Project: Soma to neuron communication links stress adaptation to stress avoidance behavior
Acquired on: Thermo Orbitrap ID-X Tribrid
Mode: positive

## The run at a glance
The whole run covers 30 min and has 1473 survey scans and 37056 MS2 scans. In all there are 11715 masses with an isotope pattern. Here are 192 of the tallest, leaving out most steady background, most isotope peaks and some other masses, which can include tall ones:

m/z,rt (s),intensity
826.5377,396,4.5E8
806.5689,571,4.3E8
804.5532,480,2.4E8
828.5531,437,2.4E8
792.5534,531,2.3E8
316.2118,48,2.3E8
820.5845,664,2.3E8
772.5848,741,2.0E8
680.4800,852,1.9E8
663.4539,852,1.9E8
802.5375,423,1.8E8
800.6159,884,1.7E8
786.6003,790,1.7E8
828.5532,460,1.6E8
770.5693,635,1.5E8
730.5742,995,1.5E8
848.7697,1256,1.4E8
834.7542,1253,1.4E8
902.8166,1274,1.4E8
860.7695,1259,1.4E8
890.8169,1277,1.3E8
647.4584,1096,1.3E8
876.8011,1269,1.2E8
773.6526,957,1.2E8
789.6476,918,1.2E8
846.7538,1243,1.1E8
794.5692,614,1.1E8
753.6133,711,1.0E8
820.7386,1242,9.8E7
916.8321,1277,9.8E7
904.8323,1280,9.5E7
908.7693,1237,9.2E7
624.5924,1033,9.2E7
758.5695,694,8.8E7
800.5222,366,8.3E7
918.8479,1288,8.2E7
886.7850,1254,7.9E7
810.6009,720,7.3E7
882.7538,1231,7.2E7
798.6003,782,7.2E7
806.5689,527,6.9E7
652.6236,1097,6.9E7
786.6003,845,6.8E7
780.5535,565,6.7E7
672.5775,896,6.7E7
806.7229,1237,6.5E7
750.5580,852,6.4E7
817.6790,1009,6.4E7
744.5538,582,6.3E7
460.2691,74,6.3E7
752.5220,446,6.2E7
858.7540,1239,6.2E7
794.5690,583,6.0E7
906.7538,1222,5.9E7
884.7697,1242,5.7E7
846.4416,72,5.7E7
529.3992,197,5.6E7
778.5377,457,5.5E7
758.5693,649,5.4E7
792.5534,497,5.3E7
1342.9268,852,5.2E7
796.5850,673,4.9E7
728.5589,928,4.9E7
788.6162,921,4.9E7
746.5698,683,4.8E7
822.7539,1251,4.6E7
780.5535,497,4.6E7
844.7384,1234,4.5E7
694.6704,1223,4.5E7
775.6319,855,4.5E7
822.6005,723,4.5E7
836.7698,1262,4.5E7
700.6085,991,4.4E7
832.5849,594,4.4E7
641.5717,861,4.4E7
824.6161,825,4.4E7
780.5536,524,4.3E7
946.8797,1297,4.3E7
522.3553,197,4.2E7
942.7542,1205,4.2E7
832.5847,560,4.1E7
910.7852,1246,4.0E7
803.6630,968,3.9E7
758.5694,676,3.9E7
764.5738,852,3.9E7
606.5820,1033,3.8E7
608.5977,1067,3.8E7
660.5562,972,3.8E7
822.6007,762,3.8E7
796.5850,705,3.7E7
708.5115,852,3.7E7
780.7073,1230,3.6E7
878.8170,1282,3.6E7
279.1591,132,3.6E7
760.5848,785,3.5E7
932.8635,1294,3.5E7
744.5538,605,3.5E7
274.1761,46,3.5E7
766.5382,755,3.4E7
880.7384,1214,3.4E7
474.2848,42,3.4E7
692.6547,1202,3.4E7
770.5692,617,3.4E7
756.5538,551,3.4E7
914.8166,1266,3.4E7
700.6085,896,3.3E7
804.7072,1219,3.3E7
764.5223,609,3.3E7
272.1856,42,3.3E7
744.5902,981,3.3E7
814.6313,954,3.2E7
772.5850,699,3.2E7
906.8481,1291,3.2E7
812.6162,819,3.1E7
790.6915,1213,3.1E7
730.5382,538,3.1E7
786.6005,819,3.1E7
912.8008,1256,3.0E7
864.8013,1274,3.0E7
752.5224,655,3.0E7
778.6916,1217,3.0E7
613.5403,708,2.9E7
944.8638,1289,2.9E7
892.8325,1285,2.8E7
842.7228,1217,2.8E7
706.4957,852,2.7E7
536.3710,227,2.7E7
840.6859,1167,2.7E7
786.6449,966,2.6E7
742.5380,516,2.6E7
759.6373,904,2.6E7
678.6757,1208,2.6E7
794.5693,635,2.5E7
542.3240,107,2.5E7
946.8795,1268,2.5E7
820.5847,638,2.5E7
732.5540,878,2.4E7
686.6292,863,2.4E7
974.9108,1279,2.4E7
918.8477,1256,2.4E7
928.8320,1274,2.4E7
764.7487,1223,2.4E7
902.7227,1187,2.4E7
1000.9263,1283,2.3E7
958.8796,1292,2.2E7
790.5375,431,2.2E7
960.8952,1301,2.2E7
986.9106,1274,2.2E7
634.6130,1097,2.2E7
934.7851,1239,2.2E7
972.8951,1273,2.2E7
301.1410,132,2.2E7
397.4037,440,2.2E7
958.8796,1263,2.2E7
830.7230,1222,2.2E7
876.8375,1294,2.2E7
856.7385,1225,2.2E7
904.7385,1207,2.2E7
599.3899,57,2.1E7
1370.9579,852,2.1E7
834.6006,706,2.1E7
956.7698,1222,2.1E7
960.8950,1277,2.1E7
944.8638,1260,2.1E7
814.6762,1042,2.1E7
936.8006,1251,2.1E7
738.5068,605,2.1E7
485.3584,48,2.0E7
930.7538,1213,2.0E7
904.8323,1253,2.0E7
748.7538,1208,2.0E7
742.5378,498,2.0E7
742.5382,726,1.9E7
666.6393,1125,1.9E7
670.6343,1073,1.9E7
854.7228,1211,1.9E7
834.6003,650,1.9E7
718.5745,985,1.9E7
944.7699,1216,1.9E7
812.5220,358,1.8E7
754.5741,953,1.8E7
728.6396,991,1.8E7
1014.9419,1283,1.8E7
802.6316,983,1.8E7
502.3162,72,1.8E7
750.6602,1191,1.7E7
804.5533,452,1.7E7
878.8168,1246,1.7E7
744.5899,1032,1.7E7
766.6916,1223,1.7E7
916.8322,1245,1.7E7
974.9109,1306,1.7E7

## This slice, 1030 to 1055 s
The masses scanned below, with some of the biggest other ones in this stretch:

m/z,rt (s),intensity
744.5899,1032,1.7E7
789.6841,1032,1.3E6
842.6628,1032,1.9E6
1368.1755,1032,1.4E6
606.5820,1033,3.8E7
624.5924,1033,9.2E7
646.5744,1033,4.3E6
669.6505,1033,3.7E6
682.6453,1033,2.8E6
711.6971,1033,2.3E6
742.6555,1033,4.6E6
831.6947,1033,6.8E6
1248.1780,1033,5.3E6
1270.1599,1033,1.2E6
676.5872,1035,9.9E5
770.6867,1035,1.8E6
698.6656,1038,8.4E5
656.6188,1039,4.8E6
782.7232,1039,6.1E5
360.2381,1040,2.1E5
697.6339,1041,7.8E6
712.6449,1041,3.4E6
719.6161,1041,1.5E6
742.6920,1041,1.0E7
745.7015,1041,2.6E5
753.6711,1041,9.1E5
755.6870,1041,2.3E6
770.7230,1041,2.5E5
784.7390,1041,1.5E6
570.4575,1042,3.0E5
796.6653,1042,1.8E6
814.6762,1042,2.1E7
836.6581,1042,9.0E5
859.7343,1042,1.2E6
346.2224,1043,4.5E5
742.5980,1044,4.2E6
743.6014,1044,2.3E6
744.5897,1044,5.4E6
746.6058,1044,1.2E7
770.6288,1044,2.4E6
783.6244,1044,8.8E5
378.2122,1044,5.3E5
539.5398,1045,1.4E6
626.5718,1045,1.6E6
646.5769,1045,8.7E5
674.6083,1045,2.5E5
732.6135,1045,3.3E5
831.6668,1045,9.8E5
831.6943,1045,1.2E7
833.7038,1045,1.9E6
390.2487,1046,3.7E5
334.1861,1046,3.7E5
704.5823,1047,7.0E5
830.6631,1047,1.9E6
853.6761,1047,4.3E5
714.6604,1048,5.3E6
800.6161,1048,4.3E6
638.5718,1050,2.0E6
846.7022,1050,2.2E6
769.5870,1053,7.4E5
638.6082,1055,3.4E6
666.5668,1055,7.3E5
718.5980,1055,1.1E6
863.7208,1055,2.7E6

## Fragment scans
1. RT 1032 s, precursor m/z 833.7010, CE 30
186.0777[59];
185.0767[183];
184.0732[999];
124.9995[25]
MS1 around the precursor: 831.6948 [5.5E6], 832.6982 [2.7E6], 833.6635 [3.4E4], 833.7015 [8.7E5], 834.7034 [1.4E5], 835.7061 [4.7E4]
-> A weak lead: SM 42:1;O3, C47H95N2O7P, [M+H]+. What was isolated is the M+2 isotope of that ion. Estimated probability 0.66.

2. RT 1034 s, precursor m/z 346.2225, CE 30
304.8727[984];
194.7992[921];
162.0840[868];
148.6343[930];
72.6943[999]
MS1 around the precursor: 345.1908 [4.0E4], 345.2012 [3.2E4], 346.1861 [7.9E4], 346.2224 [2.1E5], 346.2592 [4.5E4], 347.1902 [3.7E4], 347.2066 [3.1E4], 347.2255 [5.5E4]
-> Ion formula probably C17H32NO6+. This scan alone may not settle the call. Some main peaks are unassigned, so the spectrum may be mixed.

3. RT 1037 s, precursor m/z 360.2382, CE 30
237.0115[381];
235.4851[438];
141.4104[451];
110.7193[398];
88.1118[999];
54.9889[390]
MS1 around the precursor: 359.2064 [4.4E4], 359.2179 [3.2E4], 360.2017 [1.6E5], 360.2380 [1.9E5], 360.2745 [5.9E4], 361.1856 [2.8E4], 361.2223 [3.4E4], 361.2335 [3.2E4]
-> Ion formula probably C18H34NO6+. Another ion of the same compound would help confirm this. Some main peaks are unassigned, so the spectrum may be mixed. The spectrum may be mixed.

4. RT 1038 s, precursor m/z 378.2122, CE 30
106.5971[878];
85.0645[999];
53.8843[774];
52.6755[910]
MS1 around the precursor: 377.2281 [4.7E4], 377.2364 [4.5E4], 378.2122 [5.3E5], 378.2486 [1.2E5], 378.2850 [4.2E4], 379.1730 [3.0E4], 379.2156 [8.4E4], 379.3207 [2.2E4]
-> The ion is C17H32NO8+. This scan alone may not settle the call. Some main peaks are unassigned, so the spectrum may be mixed.

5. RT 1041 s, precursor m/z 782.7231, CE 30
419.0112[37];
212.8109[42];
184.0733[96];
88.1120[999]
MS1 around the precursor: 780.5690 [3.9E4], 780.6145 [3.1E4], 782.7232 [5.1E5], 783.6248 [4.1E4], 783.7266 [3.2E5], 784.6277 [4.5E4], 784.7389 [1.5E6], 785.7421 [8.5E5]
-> The ion is C48H96NO6+. Estimated probability 0.91.
Peaks: 88.1120 = C5H14N+

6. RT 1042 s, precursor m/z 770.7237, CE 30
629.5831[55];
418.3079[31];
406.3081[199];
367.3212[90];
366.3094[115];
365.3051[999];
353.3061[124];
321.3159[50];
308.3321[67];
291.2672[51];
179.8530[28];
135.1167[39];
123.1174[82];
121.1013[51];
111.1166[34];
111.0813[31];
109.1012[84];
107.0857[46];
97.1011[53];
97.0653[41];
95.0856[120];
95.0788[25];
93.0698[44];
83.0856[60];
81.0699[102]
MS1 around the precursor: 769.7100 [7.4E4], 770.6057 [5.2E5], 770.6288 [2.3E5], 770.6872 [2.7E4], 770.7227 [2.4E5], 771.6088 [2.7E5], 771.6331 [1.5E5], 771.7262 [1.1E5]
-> Fragments with one fitting formula: 121.1013 C9H13+, 109.1012 C8H13+, 97.1011 C7H13+, 95.0856 C7H11+, 83.0856 C6H11+, 81.0699 C6H9+. Formula: undetermined. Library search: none. The spectrum may be mixed.

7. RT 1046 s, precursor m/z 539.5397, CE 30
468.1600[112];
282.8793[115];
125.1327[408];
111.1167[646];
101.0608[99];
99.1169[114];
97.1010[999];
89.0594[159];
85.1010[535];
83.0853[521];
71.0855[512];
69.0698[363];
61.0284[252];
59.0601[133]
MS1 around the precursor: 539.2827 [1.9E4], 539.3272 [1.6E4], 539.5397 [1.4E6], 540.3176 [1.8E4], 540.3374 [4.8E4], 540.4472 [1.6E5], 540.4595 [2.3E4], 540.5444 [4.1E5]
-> C35H71O3+; most likely C35H70O3 as [M+H]+. No structure assigned. Estimated probability 0.74.
Ranked candidates for C35H70O3 [M+H]+: CC(=O)OCCCCCCCCCCCCCCCCCCCCCCCCCCCCCCCCCO (in silico) (0.15); something else (0.85)
Peaks: 61.0284 = C2H5O2+; 69.0698 = C5H9+; 71.0855 = C5H11+; 83.0853 = C6H11+; 85.1010 = C6H13+; 97.1010 = C7H13+; 99.1169 = C7H15+; 111.1167 = C8H15+; 125.1327 = C9H17+

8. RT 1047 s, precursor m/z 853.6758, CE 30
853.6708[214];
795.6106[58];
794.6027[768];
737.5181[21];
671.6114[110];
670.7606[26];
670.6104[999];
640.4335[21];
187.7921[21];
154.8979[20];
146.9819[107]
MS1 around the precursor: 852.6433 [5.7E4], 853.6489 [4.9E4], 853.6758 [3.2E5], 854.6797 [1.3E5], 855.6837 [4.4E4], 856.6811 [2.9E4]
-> [M+Na]+ of SM 42:1;O3, C47H95N2O7P. Estimated probability 0.96.
Peaks: 146.9819 = C2H5NaO4P+; 794.6027 = C44H86NNaO7P+; 853.6708 = C47H95N2NaO7P+ precursor

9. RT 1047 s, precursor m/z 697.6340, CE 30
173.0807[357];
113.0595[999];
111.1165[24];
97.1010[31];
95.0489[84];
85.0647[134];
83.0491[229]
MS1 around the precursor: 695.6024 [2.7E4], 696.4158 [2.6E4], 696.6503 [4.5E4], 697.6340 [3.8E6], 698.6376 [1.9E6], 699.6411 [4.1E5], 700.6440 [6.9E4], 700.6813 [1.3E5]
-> Formula only (level 4): C43H84O6, [M+H]+.
Peaks: 83.0491 = C5H7O+; 85.0647 = C5H9O+; 95.0489 = C6H7O+; 113.0595 = C6H9O2+; 173.0807 = C8H13O4+

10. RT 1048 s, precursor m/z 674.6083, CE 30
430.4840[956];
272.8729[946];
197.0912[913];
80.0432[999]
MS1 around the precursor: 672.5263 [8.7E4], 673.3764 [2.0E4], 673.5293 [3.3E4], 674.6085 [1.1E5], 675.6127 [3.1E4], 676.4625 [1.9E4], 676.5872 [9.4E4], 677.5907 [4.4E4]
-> Ion formula probably C41H81NNaO4+. Another ion of the same compound would help confirm this.

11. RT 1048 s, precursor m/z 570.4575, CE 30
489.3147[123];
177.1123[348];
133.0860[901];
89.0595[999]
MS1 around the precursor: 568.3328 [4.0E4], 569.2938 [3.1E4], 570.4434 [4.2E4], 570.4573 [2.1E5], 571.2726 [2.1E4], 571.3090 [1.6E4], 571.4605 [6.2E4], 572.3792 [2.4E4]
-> C29H64NO9+; most likely C29H60O9 as [M+NH4]+. No structure assigned. Estimated probability 0.94.
Ranked candidates for C29H60O9 [M+NH4]+: CCCCCCCCCCCC(C)OCCOCCOCCOCCOCCOCCOCCOCCO (0.26); CCCCCCCCCCCCCOCCOCCOCCOCCOCCOCCOCCOCCO (0.14); CCCCCCCCCCC(CC)OCCOCCOCCOCCOCCOCCOCCOCCO (in silico) (0.04); CCCCCCC(CCCCCC)OCCOCCOCCOCCOCCOCCOCCOCCO (in silico) (0.03); something else (0.53)
Peaks: 89.0595 = C4H9O2+; 133.0860 = C6H13O3+; 177.1123 = C8H17O4+

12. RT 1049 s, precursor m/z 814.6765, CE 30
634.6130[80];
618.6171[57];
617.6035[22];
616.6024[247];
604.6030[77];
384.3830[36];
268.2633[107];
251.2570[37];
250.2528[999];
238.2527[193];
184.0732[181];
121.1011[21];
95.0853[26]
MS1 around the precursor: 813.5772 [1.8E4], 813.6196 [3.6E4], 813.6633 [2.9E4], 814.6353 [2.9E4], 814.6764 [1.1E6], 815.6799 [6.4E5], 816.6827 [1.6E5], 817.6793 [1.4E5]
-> [M+H]+ of HexCer 41:1;O3, C47H91NO9. Estimated probability 0.97.
Peaks: 238.2527 = C16H32N+; 250.2528 = C17H32N+; 268.2633 = C17H34NO+; 604.6030 = C40H78NO2+; 616.6024 = C41H78NO2+; 618.6171 = C41H80NO2+; 634.6130 = C41H80NO3+

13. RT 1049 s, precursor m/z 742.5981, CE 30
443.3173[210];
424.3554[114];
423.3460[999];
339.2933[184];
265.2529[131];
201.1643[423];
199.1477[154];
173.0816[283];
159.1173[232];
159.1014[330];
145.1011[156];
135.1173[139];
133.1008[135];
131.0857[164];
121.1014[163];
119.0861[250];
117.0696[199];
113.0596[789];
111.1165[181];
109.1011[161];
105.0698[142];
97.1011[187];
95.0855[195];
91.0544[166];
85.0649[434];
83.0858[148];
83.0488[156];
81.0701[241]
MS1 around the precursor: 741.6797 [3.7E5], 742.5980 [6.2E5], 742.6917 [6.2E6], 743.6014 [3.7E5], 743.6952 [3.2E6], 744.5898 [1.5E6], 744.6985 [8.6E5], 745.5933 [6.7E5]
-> Ion formula probably C46H80NO6+. The spectrum may be mixed.
Peaks: 81.0701 = C6H9+; 83.0488 = C5H7O+; 83.0858 = C6H11+; 85.0649 = C5H9O+; 91.0544 = C7H7+; 95.0855 = C7H11+; 97.1011 = C7H13+; 105.0698 = C8H9+; 109.1011 = C8H13+; 111.1165 = C8H15+; 113.0596 = C6H9O2+; 117.0696 = C9H9+; 119.0861 = C9H11+; 121.1014 = C9H13+; 131.0857 = C10H11+; 133.1008 = C10H13+; 135.1173 = C10H15+; 145.1011 = C11H13+; 159.1014 = C8H15O3+; 159.1173 = C12H15+; 199.1477 = C15H19+; 201.1643 = C15H21+; 265.2529 = C18H33O+; 423.3460 = C26H47O4+

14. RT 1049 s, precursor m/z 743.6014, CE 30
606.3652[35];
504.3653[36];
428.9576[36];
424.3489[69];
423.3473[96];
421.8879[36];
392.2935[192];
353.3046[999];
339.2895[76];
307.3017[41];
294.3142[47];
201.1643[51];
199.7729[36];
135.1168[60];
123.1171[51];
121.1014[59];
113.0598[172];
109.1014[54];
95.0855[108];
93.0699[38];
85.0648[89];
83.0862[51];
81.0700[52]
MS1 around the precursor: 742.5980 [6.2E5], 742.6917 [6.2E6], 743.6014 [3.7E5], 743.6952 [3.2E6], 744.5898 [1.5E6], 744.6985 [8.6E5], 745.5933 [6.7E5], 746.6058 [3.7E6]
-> Ion formula probably C46H80NO6+. The spectrum may be mixed.

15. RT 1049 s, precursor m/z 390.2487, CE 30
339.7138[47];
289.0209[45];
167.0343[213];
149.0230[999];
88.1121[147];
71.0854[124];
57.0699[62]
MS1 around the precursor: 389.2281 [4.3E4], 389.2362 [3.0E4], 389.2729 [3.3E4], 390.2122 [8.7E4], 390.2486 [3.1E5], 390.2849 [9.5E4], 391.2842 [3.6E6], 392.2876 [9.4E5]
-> Fragments with one fitting formula: 88.1121 C5H14N+, 71.0854 C5H11+, 57.0699 C4H9+. Formula: undetermined. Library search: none.

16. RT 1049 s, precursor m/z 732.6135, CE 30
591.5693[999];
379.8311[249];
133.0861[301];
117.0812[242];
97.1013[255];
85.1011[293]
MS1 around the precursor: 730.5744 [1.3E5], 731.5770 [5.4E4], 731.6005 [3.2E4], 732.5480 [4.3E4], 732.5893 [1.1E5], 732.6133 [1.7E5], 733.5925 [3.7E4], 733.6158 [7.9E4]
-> Ion C45H82NO6+; neutral C45H78O6, RDBE 7; structure open.
Peaks: 85.1011 = C6H13+; 97.1013 = C7H13+; 591.5693 = C39H75O3+

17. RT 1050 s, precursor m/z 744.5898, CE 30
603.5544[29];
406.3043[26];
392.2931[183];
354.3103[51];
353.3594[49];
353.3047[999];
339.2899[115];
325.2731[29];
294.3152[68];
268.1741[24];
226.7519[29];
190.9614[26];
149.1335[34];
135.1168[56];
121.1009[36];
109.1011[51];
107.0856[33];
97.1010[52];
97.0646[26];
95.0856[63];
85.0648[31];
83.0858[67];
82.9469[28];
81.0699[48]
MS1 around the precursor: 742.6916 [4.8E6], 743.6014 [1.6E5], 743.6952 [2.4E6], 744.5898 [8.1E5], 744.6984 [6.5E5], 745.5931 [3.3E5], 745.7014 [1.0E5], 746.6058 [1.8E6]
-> The ion is C42H83NO7P+. Estimated probability 1.00.
Peaks: 81.0699 = C6H9+; 83.0858 = C6H11+; 95.0856 = C7H11+; 97.1010 = C7H13+; 109.1011 = C8H13+; 135.1168 = C10H15+; 294.3152 = C20H40N+; 353.3047 = C22H41O3+; 392.2931 = C27H38NO+

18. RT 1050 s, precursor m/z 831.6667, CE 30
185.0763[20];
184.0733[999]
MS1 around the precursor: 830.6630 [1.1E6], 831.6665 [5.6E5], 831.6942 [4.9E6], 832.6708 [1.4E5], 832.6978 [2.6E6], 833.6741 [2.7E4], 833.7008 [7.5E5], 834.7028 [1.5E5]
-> [M+H]+ of PC 39:1, C47H92NO8P. What was isolated is the M+1 isotope of that ion. Estimated probability 0.92. The spectrum may be mixed.

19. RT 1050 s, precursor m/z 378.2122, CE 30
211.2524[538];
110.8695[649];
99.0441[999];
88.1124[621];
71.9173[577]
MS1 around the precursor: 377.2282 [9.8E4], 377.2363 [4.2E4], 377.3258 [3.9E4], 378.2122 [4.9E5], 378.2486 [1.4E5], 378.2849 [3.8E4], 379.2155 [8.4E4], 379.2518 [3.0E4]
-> Ion formula probably C17H32NO8+. Some main peaks are unassigned, so the spectrum may be mixed.

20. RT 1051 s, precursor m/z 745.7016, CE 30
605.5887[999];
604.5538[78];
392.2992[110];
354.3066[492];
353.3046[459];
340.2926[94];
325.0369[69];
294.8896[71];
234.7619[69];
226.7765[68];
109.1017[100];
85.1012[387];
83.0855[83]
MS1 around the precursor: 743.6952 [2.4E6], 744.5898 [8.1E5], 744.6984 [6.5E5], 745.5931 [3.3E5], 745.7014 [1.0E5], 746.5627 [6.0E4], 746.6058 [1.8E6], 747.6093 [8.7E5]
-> Fragments with one fitting formula: 85.1012 C6H13+, 83.0855 C6H11+. Formula: undetermined. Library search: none. The spectrum may be mixed.

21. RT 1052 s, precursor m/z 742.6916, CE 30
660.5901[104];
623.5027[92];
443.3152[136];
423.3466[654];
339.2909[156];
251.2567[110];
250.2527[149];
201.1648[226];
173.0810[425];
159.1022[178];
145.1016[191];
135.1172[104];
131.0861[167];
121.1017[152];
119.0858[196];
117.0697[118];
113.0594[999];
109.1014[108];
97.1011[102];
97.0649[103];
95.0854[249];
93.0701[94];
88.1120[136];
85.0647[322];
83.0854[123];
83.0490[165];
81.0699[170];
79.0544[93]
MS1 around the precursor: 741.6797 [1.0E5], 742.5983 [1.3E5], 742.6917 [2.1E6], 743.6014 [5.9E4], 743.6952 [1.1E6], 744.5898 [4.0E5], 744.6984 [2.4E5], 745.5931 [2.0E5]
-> Tentative formulas, best first: C45H92NO6+ 0.58. Under C45H92NO6+: fragment formulas: 250.2527 C17H32N+, 173.0810 C8H13O4+, 159.1022 C8H15O3+, 145.1016 C11H13+, 135.1172 C10H15+, 131.0861 C10H11+, 121.1017 C9H13+, 119.0858 C9H11+, 117.0697 C9H9+, 113.0594 C6H9O2+, 109.1014 C8H13+, 97.1011 C7H13+, 97.0649 C6H9O+, 95.0854 C7H11+, 93.0701 C7H9+, 85.0647 C5H9O+, 83.0854 C6H11+, 83.0490 C5H7O+, 81.0699 C6H9+, 79.0544 C6H7+. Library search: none.

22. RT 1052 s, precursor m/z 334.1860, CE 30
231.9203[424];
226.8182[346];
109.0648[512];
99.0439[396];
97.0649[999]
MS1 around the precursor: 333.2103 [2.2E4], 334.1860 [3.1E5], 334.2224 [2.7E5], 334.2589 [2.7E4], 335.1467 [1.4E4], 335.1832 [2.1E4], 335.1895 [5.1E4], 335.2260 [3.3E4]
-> Ion formula probably C15H28NO7+. This scan alone may not settle the call. Estimated probability 0.81.
Peaks: 97.0649 = C6H9O+; 99.0439 = C5H7O2+; 109.0648 = C7H9O+

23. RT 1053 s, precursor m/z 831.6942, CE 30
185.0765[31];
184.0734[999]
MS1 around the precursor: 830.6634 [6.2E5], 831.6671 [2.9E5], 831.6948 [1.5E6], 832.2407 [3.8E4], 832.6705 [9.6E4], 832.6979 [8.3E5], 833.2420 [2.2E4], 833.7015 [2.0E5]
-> Elutes with scan 8, and the two masses fit one molecule, C47H95N2O7P, as [M+Na]+ there and [M+H]+ here. The ion is then C47H96N2O7P+.
Peaks: 184.0734 = C5H15NO4P+

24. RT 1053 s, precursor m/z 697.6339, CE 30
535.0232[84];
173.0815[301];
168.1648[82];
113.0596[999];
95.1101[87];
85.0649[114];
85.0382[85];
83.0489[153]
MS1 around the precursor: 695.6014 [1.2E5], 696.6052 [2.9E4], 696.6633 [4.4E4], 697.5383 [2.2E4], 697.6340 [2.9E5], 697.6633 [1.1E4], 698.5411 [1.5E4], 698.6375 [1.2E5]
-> Fragments with one fitting formula: 173.0815 C9H9N4+, 113.0596 C6H9O2+, 85.0649 C5H9O+, 83.0489 C5H7O+. Formula: undetermined. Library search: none.

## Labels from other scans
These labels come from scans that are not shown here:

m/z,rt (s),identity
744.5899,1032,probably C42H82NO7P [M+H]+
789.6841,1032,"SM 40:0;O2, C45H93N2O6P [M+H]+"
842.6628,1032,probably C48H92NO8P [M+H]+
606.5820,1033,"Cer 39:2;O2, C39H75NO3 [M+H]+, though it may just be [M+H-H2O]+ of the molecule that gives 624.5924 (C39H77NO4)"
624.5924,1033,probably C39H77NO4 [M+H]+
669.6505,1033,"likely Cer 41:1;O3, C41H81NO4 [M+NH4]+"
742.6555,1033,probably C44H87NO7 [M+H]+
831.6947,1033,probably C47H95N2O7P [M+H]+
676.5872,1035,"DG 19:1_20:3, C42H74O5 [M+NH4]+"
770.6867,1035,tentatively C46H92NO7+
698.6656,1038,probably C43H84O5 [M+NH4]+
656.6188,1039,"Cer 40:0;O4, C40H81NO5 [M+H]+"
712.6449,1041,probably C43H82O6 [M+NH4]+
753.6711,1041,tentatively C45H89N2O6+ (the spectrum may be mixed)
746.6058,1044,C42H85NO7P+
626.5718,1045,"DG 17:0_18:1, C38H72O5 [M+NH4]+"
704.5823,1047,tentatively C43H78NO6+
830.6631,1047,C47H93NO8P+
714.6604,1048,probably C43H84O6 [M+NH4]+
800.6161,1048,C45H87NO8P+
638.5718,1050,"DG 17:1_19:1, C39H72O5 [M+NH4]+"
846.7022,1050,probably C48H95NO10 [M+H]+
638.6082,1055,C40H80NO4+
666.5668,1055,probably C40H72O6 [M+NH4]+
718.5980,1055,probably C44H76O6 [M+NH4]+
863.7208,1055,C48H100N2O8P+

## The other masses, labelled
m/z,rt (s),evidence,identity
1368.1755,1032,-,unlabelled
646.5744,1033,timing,probably [M+Na]+ of the molecule that gives 624.5924 (C39H77NO4)
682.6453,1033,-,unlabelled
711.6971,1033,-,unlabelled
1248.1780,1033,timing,probably [2M+H]+ of the molecule that gives 624.5924 (C39H77NO4)
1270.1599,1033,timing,probably [2M+Na]+ of the molecule that gives 624.5924 (C39H77NO4)
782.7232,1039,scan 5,C48H96NO6+
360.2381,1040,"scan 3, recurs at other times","tentatively C18H34NO6+ (the spectrum may be mixed) (perhaps background, or a peak's tail)"
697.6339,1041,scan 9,probably C43H84O6 [M+H]+
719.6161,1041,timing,probably [M+Na]+ of the molecule that gives 697.6339 (C43H84O6)
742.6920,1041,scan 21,unlabelled
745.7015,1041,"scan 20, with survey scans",probably an isotope peak of 742.6920
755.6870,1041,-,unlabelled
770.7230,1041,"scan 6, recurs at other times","unlabelled (perhaps background, or a peak's tail)"
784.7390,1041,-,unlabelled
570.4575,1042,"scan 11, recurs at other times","probably C29H60O9 [M+NH4]+ (perhaps background, or a peak's tail)"
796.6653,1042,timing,probably [M+H-H2O]+ of the molecule that gives 814.6762 (HexCer 41:1;O3)
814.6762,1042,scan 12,"HexCer 41:1;O3, C47H91NO9 [M+H]+"
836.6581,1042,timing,probably [M+Na]+ of the molecule that gives 814.6762 (HexCer 41:1;O3)
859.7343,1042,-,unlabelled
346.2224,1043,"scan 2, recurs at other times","tentatively C17H32NO6+ (the spectrum may be mixed) (perhaps background, or a peak's tail)"
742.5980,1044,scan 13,tentatively C46H80NO6+ (the spectrum may be mixed)
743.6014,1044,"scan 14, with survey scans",probably an isotope peak of 742.5980
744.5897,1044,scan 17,C42H83NO7P+
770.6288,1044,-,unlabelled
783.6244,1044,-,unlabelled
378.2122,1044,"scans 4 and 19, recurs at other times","probably C17H32NO8+ (the spectrum may be mixed) (perhaps background, or a peak's tail)"
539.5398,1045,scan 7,probably C35H70O3 [M+H]+
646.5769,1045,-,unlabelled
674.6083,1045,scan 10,tentatively C41H81NNaO4+
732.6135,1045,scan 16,C45H82NO6+
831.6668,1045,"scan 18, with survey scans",probably an isotope peak of 830.6631
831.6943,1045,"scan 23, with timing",probably [M+H]+ of the molecule that gives 853.6761 (SM 42:1;O3)
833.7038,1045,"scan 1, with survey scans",probably an isotope peak of 831.6943
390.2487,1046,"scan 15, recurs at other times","unlabelled (perhaps background, or a peak's tail)"
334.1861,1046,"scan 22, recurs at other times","tentatively C15H28NO7+ (perhaps background, or a peak's tail)"
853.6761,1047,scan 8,"SM 42:1;O3, C47H95N2O7P [M+Na]+"
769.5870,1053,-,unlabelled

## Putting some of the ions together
- At 1033 s, 4 masses probably come from one molecule, C39H77NO4: 624.5924 [M+H]+, 646.5744 [M+Na]+, 1248.1780 [2M+H]+ and 1270.1599 [2M+Na]+.
- At 1041 s, 2 masses probably come from one molecule, C43H84O6: 697.6339 [M+H]+ and 719.6161 [M+Na]+.
- At 1042 s, 3 masses probably come from one molecule, HexCer 41:1;O3 (C47H91NO9): 814.6762 [M+H]+, 836.6581 [M+Na]+ and 796.6653 [M+H-H2O]+.
- At 1047 s, 2 masses probably come from one molecule, SM 42:1;O3 (C47H95N2O7P): 853.6761 [M+Na]+ and 831.6943 [M+H]+.